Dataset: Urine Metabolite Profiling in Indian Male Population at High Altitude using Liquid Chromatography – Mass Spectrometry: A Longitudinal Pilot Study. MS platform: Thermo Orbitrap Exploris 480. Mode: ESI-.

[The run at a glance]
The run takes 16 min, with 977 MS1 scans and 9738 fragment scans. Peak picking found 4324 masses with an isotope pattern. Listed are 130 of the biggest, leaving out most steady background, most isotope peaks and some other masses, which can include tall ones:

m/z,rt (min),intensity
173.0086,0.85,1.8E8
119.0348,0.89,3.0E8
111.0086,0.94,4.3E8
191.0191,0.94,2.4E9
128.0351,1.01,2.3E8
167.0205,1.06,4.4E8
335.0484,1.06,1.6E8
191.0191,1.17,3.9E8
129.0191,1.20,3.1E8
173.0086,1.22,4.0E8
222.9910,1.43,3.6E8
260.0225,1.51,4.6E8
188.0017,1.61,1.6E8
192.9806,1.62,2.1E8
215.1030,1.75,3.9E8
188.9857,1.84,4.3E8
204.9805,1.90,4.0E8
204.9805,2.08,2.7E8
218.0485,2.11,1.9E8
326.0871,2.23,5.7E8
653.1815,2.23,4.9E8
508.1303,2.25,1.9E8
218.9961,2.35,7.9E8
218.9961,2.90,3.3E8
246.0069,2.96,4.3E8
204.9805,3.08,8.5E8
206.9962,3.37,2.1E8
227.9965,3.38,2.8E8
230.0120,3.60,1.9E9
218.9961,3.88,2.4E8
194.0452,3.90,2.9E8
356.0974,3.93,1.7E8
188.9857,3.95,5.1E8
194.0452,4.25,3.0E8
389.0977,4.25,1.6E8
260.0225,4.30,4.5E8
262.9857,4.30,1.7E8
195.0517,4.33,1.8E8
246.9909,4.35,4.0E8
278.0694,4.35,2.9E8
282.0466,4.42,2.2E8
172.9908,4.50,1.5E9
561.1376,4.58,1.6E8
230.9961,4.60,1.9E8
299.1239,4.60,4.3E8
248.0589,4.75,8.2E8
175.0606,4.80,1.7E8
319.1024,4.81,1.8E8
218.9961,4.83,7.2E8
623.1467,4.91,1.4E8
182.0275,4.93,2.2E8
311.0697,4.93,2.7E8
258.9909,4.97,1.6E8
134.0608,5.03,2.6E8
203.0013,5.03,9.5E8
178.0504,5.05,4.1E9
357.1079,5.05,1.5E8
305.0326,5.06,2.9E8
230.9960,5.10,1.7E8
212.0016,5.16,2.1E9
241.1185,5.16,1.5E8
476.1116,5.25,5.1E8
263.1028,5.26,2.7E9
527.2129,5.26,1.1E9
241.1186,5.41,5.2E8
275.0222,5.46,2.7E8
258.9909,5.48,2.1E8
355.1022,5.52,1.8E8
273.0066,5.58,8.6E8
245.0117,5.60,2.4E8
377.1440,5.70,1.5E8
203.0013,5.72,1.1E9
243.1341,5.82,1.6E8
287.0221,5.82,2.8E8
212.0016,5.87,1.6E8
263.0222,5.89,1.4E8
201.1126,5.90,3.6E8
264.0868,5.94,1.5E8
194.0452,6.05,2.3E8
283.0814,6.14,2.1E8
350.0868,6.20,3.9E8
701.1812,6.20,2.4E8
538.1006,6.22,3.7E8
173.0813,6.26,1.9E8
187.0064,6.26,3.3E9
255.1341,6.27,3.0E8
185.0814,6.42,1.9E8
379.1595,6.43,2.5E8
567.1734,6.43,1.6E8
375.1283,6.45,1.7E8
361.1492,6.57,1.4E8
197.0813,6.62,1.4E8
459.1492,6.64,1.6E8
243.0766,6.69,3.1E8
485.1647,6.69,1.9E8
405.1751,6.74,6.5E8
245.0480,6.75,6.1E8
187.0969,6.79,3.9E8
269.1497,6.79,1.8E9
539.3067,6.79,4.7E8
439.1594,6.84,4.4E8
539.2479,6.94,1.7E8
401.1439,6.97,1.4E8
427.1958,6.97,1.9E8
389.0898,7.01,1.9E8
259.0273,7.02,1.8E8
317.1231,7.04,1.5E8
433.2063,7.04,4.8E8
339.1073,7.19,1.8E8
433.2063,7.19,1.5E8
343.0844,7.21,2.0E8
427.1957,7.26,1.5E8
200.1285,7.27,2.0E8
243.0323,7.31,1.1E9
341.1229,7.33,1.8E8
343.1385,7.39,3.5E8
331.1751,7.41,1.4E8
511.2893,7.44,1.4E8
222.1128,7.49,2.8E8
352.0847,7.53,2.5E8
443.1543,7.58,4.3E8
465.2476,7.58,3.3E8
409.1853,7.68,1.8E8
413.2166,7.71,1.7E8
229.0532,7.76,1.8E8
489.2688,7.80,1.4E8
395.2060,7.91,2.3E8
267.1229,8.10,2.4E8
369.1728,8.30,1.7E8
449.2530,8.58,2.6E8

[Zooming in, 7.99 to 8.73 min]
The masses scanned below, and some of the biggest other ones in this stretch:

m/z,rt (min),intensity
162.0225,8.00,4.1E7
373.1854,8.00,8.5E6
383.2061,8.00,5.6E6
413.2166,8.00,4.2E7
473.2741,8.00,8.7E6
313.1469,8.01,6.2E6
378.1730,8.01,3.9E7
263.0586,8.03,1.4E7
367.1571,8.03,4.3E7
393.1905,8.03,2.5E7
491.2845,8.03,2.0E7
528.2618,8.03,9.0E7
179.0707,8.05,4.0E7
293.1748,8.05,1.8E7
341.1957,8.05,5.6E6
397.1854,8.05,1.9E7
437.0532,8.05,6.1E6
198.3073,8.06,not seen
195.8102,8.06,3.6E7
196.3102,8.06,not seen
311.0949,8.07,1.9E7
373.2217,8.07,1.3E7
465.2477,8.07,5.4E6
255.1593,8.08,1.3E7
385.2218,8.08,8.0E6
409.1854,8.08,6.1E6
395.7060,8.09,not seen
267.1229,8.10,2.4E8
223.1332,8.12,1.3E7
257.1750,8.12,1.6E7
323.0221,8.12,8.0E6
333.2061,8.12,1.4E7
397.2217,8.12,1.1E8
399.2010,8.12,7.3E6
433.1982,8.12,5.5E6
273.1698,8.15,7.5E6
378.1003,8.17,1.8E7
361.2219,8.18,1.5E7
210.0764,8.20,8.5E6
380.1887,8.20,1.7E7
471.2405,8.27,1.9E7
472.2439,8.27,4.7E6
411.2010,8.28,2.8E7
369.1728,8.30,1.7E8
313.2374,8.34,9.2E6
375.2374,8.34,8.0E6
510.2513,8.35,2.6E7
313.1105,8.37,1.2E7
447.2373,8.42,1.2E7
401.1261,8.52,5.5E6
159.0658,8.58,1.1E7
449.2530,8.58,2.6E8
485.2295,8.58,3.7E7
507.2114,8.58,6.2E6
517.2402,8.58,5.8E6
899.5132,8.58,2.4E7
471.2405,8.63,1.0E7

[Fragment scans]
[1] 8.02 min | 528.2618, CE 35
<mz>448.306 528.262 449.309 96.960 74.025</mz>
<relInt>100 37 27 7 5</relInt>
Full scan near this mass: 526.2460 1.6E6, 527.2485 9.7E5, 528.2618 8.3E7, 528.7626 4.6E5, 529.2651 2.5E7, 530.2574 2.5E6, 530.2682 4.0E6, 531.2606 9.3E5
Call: C26H42NO8S-; most likely C26H43NO8S as [M-H]-. No structure assigned. (p = 0.99). Class: Steroids and steroid derivatives.
Peak formulas, by exact mass: 528.262 = C26H42NO8S- (precursor); 448.306 = C26H42NO5-; 96.960 = HO4S-; 74.025 = C2H4NO2-
Chance of each structure for C26H43NO8S [M-H]-: CC(CCC(=O)NCC(=O)O)C1CCC2C3C(O)CC4CC(OS(=O)(=O)O)CCC4(C)C3CCC12C 0.17; none of these 0.83

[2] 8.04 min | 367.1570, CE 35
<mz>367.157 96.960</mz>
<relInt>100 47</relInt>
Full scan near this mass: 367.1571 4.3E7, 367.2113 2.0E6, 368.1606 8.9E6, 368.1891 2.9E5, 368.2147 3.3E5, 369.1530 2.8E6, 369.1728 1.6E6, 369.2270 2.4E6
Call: Tentatively dehydroepiandrosterone sulfate, CC12CCC3C(CC=C4CC(OS(=O)(=O)O)CCC43C)C1CCC2=O (C19H28O5S, [M-H]-). (p = 0.58). Class: Steroids and steroid derivatives.
Peak formulas, by exact mass: 367.157 = C19H27O5S- (precursor); 96.960 = HO4S-
Chance of each structure for C19H28O5S [M-H]-: dehydroepiandrosterone sulfate, CC12CCC3C(CC=C4CC(OS(=O)(=O)O)CCC43C)C1CCC2=O 0.58; CC1CC2C(CC=C3CC(OS(=O)(=O)O)CCC32C)C2CCC(=O)C12 0.07; testosterone sulfate, CC12CCC(=O)C=C1CCC1C2CCC2(C)C(OS(=O)(=O)O)CCC12 0.05; none of these 0.30

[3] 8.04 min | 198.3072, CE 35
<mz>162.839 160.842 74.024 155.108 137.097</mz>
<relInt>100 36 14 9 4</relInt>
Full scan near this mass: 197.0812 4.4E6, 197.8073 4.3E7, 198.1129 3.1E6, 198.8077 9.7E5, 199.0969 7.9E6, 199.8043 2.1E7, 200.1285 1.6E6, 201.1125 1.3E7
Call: Not annotated.

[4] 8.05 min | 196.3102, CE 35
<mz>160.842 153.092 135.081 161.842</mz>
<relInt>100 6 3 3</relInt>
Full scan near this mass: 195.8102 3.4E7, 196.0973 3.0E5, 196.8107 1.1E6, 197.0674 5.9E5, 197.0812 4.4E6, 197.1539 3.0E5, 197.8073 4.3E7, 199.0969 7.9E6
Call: Likely inorganic or metal-containing ion. A better scan would help confirm this. (p = 0.78)

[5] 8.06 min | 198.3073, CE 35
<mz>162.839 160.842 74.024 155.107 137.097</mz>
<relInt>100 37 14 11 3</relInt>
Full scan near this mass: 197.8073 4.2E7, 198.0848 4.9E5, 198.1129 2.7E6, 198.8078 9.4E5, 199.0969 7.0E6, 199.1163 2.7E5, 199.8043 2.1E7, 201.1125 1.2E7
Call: No confident match or formula.

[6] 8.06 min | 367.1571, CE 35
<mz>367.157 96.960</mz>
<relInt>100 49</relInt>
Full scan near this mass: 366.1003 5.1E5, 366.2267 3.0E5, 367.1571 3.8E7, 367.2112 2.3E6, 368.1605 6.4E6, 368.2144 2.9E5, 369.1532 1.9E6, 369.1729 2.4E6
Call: Tentatively dehydroepiandrosterone sulfate, CC12CCC3C(CC=C4CC(OS(=O)(=O)O)CCC43C)C1CCC2=O (C19H28O5S, [M-H]-). (p = 0.58). Class: Steroids and steroid derivatives.
Peak formulas, by exact mass: 367.157 = C19H27O5S- (precursor); 96.960 = HO4S-
Chance of each structure for C19H28O5S [M-H]-: dehydroepiandrosterone sulfate, CC12CCC3C(CC=C4CC(OS(=O)(=O)O)CCC43C)C1CCC2=O 0.58; CC1CC2C(CC=C3CC(OS(=O)(=O)O)CCC32C)C2CCC(=O)C12 0.07; testosterone sulfate, CC12CCC(=O)C=C1CCC1C2CCC2(C)C(OS(=O)(=O)O)CCC12 0.05; none of these 0.30

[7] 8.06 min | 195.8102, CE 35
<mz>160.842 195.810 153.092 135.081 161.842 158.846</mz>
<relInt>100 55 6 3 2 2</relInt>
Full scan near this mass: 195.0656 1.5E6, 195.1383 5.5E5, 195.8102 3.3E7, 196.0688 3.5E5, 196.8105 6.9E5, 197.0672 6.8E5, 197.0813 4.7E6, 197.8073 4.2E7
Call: Likely inorganic or metal-containing ion. A better scan would help confirm this. (p = 0.78)

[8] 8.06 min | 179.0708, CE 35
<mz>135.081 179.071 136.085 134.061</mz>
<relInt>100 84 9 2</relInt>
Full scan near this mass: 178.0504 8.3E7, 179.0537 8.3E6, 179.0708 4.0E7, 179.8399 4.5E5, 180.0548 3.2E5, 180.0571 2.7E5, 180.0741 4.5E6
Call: C10H11O3-; most likely C10H12O3 as [M-H]-. No structure assigned. (p = 0.96).
Peak formulas, by exact mass: 179.071 = C10H11O3- (precursor); 135.081 = C9H11O-

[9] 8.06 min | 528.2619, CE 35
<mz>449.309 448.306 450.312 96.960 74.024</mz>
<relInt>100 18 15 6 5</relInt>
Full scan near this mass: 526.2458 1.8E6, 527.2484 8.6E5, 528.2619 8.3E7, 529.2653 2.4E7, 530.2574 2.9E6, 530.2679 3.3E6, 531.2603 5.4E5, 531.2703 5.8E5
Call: C26H42NO8S-; most likely C26H43NO8S as [M-H]-. No structure assigned. Some main peaks are unassigned, so the spectrum may be mixed.

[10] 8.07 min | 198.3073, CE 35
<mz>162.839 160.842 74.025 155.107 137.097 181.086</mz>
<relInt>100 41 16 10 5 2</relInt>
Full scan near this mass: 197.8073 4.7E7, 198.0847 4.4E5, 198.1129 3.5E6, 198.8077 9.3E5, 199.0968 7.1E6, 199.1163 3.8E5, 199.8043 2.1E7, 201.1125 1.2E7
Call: Not annotated.

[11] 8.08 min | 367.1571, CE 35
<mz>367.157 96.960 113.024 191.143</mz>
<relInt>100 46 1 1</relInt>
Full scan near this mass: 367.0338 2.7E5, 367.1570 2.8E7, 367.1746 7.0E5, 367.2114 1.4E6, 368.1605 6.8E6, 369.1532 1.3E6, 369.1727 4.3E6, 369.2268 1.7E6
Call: Tentatively dehydroepiandrosterone sulfate, CC12CCC3C(CC=C4CC(OS(=O)(=O)O)CCC43C)C1CCC2=O (C19H28O5S, [M-H]-). (p = 0.58). Class: Steroids and steroid derivatives.
Peak formulas, by exact mass: 367.157 = C19H27O5S- (precursor); 96.960 = HO4S-
Chance of each structure for C19H28O5S [M-H]-: dehydroepiandrosterone sulfate, CC12CCC3C(CC=C4CC(OS(=O)(=O)O)CCC43C)C1CCC2=O 0.58; CC1CC2C(CC=C3CC(OS(=O)(=O)O)CCC32C)C2CCC(=O)C12 0.07; testosterone sulfate, CC12CCC(=O)C=C1CCC1C2CCC2(C)C(OS(=O)(=O)O)CCC12 0.05; none of these 0.30

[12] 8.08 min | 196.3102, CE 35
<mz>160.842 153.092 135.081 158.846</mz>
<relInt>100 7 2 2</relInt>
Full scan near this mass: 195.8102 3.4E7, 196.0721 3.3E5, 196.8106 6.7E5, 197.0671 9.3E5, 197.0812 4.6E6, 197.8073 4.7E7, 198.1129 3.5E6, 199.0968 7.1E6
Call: Likely inorganic or metal-containing ion. (p = 0.80)

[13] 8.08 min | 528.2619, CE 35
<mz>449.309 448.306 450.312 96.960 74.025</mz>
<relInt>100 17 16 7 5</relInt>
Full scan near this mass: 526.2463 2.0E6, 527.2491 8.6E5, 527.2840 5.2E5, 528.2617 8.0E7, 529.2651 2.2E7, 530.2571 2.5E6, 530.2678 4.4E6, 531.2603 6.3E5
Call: C26H42NO8S-; most likely C26H43NO8S as [M-H]-. No structure assigned. Some main peaks are unassigned, so the spectrum may be mixed.

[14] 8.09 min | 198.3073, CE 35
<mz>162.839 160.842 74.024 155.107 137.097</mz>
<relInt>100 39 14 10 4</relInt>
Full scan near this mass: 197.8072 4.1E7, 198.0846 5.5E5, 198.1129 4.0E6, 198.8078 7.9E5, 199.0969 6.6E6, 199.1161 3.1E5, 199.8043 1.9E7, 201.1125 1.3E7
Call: Unknown.

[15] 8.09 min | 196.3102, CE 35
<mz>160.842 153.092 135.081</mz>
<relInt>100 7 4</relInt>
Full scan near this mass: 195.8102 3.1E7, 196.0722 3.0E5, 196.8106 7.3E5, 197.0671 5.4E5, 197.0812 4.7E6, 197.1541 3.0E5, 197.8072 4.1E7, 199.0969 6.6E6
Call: Likely inorganic or metal-containing ion. A better scan would help confirm this. (p = 0.78)

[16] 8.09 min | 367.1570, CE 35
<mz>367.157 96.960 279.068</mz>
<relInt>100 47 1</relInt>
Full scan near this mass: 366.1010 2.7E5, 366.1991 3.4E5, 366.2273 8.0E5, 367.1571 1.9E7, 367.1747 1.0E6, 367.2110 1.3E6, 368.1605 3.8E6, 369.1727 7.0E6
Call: [M-H]- of C19H28O5S, probably dehydroepiandrosterone sulfate, CC12CCC3C(CC=C4CC(OS(=O)(=O)O)CCC43C)C1CCC2=O. (p = 0.72). Class: Steroids and steroid derivatives.
Peak formulas, by exact mass: 367.157 = C19H27O5S- (precursor); 96.960 = HO4S- hydrogen sulfate
Chance of each structure for C19H28O5S [M-H]-: dehydroepiandrosterone sulfate, CC12CCC3C(CC=C4CC(OS(=O)(=O)O)CCC43C)C1CCC2=O 0.72; CC1CC2C(CC=C3CC(OS(=O)(=O)O)CCC32C)C2CCC(=O)C12 0.06; CC12CCCCC1=CCC1C2CCC2(COS(=O)(=O)O)C(=O)CCC12 0.04; none of these 0.18

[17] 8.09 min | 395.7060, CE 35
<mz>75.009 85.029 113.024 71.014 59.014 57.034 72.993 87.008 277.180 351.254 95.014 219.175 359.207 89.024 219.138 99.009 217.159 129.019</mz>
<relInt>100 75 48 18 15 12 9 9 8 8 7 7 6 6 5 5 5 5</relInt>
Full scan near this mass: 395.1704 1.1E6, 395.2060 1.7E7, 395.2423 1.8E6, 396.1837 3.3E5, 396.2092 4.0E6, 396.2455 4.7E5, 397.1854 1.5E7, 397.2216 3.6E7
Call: Fragments with one fitting formula: 113.024 C5H5O3-, 95.014 C5H3O2-, 89.024 C3H5O3-, 87.008 C3H3O3-, 85.029 C4H5O2-, 75.009 C2H3O3-, 72.993 C2HO3-, 71.014 C3H3O2-, 59.014 C2H3O2-, 57.034 C3H5O-.

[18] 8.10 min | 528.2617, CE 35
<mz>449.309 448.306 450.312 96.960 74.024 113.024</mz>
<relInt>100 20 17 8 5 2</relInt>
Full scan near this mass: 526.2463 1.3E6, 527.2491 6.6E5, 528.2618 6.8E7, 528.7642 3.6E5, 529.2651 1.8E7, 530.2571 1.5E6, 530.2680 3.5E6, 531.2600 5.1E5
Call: C26H42NO8S-; most likely C26H43NO8S as [M-H]-. No structure assigned. Some main peaks are unassigned, so the spectrum may be mixed.

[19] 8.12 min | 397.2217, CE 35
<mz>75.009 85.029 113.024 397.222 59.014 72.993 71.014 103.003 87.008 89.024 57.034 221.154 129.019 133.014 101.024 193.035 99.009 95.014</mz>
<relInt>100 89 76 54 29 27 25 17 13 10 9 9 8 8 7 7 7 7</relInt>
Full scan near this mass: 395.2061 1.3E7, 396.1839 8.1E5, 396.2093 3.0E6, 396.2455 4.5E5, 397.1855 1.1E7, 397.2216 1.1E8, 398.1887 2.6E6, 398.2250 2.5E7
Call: C21H33O7-; most likely C21H34O7 as [M-H]-. No structure assigned. (p = 0.97).
Peak formulas, by exact mass: 397.222 = C21H33O7- (precursor); 221.154 = C14H21O2-; 193.035 = C6H9O7-; 133.014 = C4H5O5-; 129.019 = C5H5O4-; 113.024 = C5H5O3-; 103.003 = C3H3O4-; 101.024 = C4H5O3-; 99.009 = C4H3O3-; 95.014 = C5H3O2-; 89.024 = C3H5O3-; 87.008 = C3H3O3-; 85.029 = C4H5O2-; 75.009 = C2H3O3-; 72.993 = C2HO3-; 71.014 = C3H3O2-; 59.014 = C2H3O2-; 57.034 = C3H5O-
Chance of each structure for C21H34O7 [M-H]-: CC1=CC(OC2OC(C(=O)O)C(O)C(O)C2O)C2C(C)CCC(C(C)C)C2C1 0.09; CC(C)=CCCC(C)=CCCC(C)=CCOC1OC(C(=O)O)C(O)C(O)C1O 0.04; none of these 0.87

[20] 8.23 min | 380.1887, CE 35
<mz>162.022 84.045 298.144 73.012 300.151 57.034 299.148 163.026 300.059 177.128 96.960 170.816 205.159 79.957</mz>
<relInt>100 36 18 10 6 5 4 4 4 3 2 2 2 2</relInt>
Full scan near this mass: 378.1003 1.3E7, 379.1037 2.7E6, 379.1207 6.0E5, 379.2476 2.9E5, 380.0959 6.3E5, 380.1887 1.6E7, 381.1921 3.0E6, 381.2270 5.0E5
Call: C20H30NO4S-; most likely C20H31NO4S as [M-H]-. No structure assigned. (p = 0.88). Class: Carboxylic acids and derivatives.
Peak formulas, by exact mass: 298.144 = C18H20NO3-; 162.022 = C5H8NO3S-; 84.045 = C4H6NO-; 73.012 = C3H5S-; 57.034 = C3H5O-
Chance of each structure for C20H31NO4S [M-H]-: CC(=O)NC(CSCc1cc(C(C)(C)C)c(O)c(C(C)(C)C)c1)C(=O)O 0.19; none of these 0.81

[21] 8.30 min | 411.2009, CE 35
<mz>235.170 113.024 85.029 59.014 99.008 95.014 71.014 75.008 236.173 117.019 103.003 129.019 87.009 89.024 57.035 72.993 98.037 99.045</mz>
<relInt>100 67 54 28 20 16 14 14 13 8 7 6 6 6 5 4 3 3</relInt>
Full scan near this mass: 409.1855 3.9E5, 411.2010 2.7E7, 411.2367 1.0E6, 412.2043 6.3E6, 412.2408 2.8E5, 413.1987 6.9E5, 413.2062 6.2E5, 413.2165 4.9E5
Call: C21H31O8-; most likely C21H32O8 as [M-H]-. No structure assigned. (p = 0.99).
Peak formulas, by exact mass: 235.170 = C15H23O2-; 129.019 = C5H5O4-; 117.019 = C4H5O4-; 113.024 = C5H5O3-; 103.003 = C3H3O4-; 99.008 = C4H3O3-; 95.014 = C5H3O2-; 89.024 = C3H5O3-; 87.009 = C3H3O3-; 85.029 = C4H5O2-; 75.008 = C2H3O3-; 72.993 = C2HO3-; 71.014 = C3H3O2-; 59.014 = C2H3O2-; 57.035 = C3H5O-
Chance of each structure for C21H32O8 [M-H]-: CC(C)=CCCC(C)=CCCC(C)=CC(=O)OC1OC(C(=O)O)C(O)C(O)C1O (in silico) 0.12; none of these 0.88

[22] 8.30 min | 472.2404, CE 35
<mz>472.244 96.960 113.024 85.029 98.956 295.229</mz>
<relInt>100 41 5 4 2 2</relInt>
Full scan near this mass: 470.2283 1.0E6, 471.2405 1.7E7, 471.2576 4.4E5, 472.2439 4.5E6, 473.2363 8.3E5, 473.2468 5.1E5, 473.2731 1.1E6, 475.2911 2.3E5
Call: Fragments with one fitting formula: 113.024 C5H5O3-, 85.029 C4H5O2-.

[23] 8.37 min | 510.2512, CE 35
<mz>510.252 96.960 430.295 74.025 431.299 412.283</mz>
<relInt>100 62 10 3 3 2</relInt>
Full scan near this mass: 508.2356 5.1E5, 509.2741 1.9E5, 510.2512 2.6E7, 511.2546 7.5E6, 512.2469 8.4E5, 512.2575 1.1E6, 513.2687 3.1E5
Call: C26H40NO7S-; most likely C26H41NO7S as [M-H]-. No structure assigned. (p = 0.99). Class: Steroids and steroid derivatives.
Peak formulas, by exact mass: 510.252 = C26H40NO7S- (precursor); 430.295 = C26H40NO4-; 96.960 = HO4S-; 74.025 = C2H4NO2-
Chance of each structure for C26H41NO7S [M-H]-: CC(CCC(=O)NCC(=O)O)C1CCC2C3CC=C4CC(OS(=O)(=O)O)CCC4(C)C3CCC12C 0.49; none of these 0.51

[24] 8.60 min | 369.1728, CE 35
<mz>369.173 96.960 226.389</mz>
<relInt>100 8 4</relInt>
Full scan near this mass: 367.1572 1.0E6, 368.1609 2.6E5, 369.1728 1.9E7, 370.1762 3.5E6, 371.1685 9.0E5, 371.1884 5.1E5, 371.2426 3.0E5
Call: [M-H]- of C19H30O5S; a weak lead is epiandrosterone sulfate, CC12CCC3C(CCC4CC(OS(=O)(=O)O)CCC43C)C1CCC2=O or something close to it. A better scan would help confirm this. (p = 0.61).
Peak formulas, by exact mass: 369.173 = C19H29O5S- (precursor); 96.960 = HO4S-
Chance of each structure for C19H30O5S [M-H]-: epiandrosterone sulfate, CC12CCC3C(CCC4CC(OS(=O)(=O)O)CCC43C)C1CCC2=O 0.45; 4-androsten-3beta,17beta-diol 17-sulfate, CC12CCC(O)C=C1CCC1C2CCC2(C)C(OS(=O)(=O)O)CCC12 0.13; CC12CCC3C(CCC4=CCCCC43C)C1C(O)(OS(=O)(=O)O)CC2 0.06; none of these 0.36

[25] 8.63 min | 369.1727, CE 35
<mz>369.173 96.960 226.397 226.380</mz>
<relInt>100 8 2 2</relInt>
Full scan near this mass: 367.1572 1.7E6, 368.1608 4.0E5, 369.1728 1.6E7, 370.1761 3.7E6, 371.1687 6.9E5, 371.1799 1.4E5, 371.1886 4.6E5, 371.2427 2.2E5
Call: Tentatively epiandrosterone sulfate, CC12CCC3C(CCC4CC(OS(=O)(=O)O)CCC43C)C1CCC2=O (C19H30O5S, [M-H]-). A better scan would help confirm this. (p = 0.57).
Peak formulas, by exact mass: 369.173 = C19H29O5S- (precursor); 96.960 = HO4S-
Chance of each structure for C19H30O5S [M-H]-: epiandrosterone sulfate, CC12CCC3C(CCC4CC(OS(=O)(=O)O)CCC43C)C1CCC2=O 0.57; 4-androsten-3beta,17beta-diol 17-sulfate, CC12CCC(O)C=C1CCC1C2CCC2(C)C(OS(=O)(=O)O)CCC12 0.15; CC12CCCC1C1CC=C3CC(OS(=O)(=O)O)CC(O)C3(C)C1CC2 0.03; none of these 0.25

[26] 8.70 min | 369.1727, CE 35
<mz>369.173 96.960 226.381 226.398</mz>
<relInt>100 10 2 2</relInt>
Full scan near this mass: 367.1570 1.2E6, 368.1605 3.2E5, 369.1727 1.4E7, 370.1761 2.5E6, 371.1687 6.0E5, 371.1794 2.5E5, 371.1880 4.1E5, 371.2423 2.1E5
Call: Tentatively epiandrosterone sulfate, CC12CCC3C(CCC4CC(OS(=O)(=O)O)CCC43C)C1CCC2=O (C19H30O5S, [M-H]-). A better scan would help confirm this. (p = 0.57).
Peak formulas, by exact mass: 369.173 = C19H29O5S- (precursor); 96.960 = HO4S-
Chance of each structure for C19H30O5S [M-H]-: epiandrosterone sulfate, CC12CCC3C(CCC4CC(OS(=O)(=O)O)CCC43C)C1CCC2=O 0.57; 4-androsten-3beta,17beta-diol 17-sulfate, CC12CCC(O)C=C1CCC1C2CCC2(C)C(OS(=O)(=O)O)CCC12 0.15; CC12CCCC1C1CC=C3CC(OS(=O)(=O)O)CC(O)C3(C)C1CC2 0.03; none of these 0.25

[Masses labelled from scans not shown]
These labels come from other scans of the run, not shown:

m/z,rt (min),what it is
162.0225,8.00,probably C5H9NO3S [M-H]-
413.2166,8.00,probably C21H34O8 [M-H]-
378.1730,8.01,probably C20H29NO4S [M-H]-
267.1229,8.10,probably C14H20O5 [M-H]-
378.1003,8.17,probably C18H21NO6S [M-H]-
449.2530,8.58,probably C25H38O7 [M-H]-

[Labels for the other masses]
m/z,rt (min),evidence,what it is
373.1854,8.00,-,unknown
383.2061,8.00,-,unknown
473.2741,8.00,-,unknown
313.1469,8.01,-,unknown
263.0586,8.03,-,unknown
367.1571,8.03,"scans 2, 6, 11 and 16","likely dehydroepiandrosterone sulfate, C19H28O5S [M-H]-"
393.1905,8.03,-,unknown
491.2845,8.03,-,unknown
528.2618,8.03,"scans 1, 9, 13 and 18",probably C26H43NO8S [M-H]-
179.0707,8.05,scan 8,probably C10H12O3 [M-H]-
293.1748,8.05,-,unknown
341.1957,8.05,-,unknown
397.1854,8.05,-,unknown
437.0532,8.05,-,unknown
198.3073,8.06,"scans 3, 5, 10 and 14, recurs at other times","unknown (perhaps background, or a peak's tail)"
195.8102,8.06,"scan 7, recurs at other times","probably an inorganic or metal-containing ion (perhaps background, or a peak's tail)"
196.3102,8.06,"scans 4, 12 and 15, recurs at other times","probably an inorganic or metal-containing ion (not in the survey scan, so doubtful) (perhaps background, or a peak's tail)"
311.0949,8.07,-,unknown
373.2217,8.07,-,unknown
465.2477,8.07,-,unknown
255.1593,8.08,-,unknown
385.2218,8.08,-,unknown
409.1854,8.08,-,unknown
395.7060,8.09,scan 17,unknown
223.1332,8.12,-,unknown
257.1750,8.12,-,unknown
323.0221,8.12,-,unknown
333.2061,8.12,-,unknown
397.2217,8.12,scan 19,probably C21H34O7 [M-H]-
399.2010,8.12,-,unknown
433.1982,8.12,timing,probably [M+Cl]- of the molecule that gives 397.2217 (C21H34O7)
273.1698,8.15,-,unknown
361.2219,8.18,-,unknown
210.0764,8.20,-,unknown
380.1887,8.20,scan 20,probably C20H31NO4S [M-H]-
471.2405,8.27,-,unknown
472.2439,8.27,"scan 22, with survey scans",probably an isotope peak of 471.2405
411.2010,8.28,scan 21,probably C21H32O8 [M-H]-
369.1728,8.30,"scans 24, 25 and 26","tentatively epiandrosterone sulfate or an isomer, C19H30O5S [M-H]-"
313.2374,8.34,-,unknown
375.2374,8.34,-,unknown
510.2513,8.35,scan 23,probably C26H41NO7S [M-H]-
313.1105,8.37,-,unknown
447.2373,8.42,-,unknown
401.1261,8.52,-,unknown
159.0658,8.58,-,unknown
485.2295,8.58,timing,probably [M+Cl]- of the molecule that gives 449.2530 (C25H38O7)
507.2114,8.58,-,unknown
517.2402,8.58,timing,probably [M-H+HCOONa]- of the molecule that gives 449.2530 (C25H38O7)
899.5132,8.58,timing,probably [2M-H]- of the molecule that gives 449.2530 (C25H38O7)
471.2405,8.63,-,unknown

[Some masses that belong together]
- At 8.12 min, 2 masses probably come from one molecule, C21H34O7: 397.2217 [M-H]- and 433.1982 [M+Cl]-.
- At 8.58 min, 4 masses probably come from one molecule, C25H38O7: 449.2530 [M-H]-, 485.2295 [M+Cl]-, 517.2402 [M-H+HCOONa]- and 899.5132 [2M-H]-.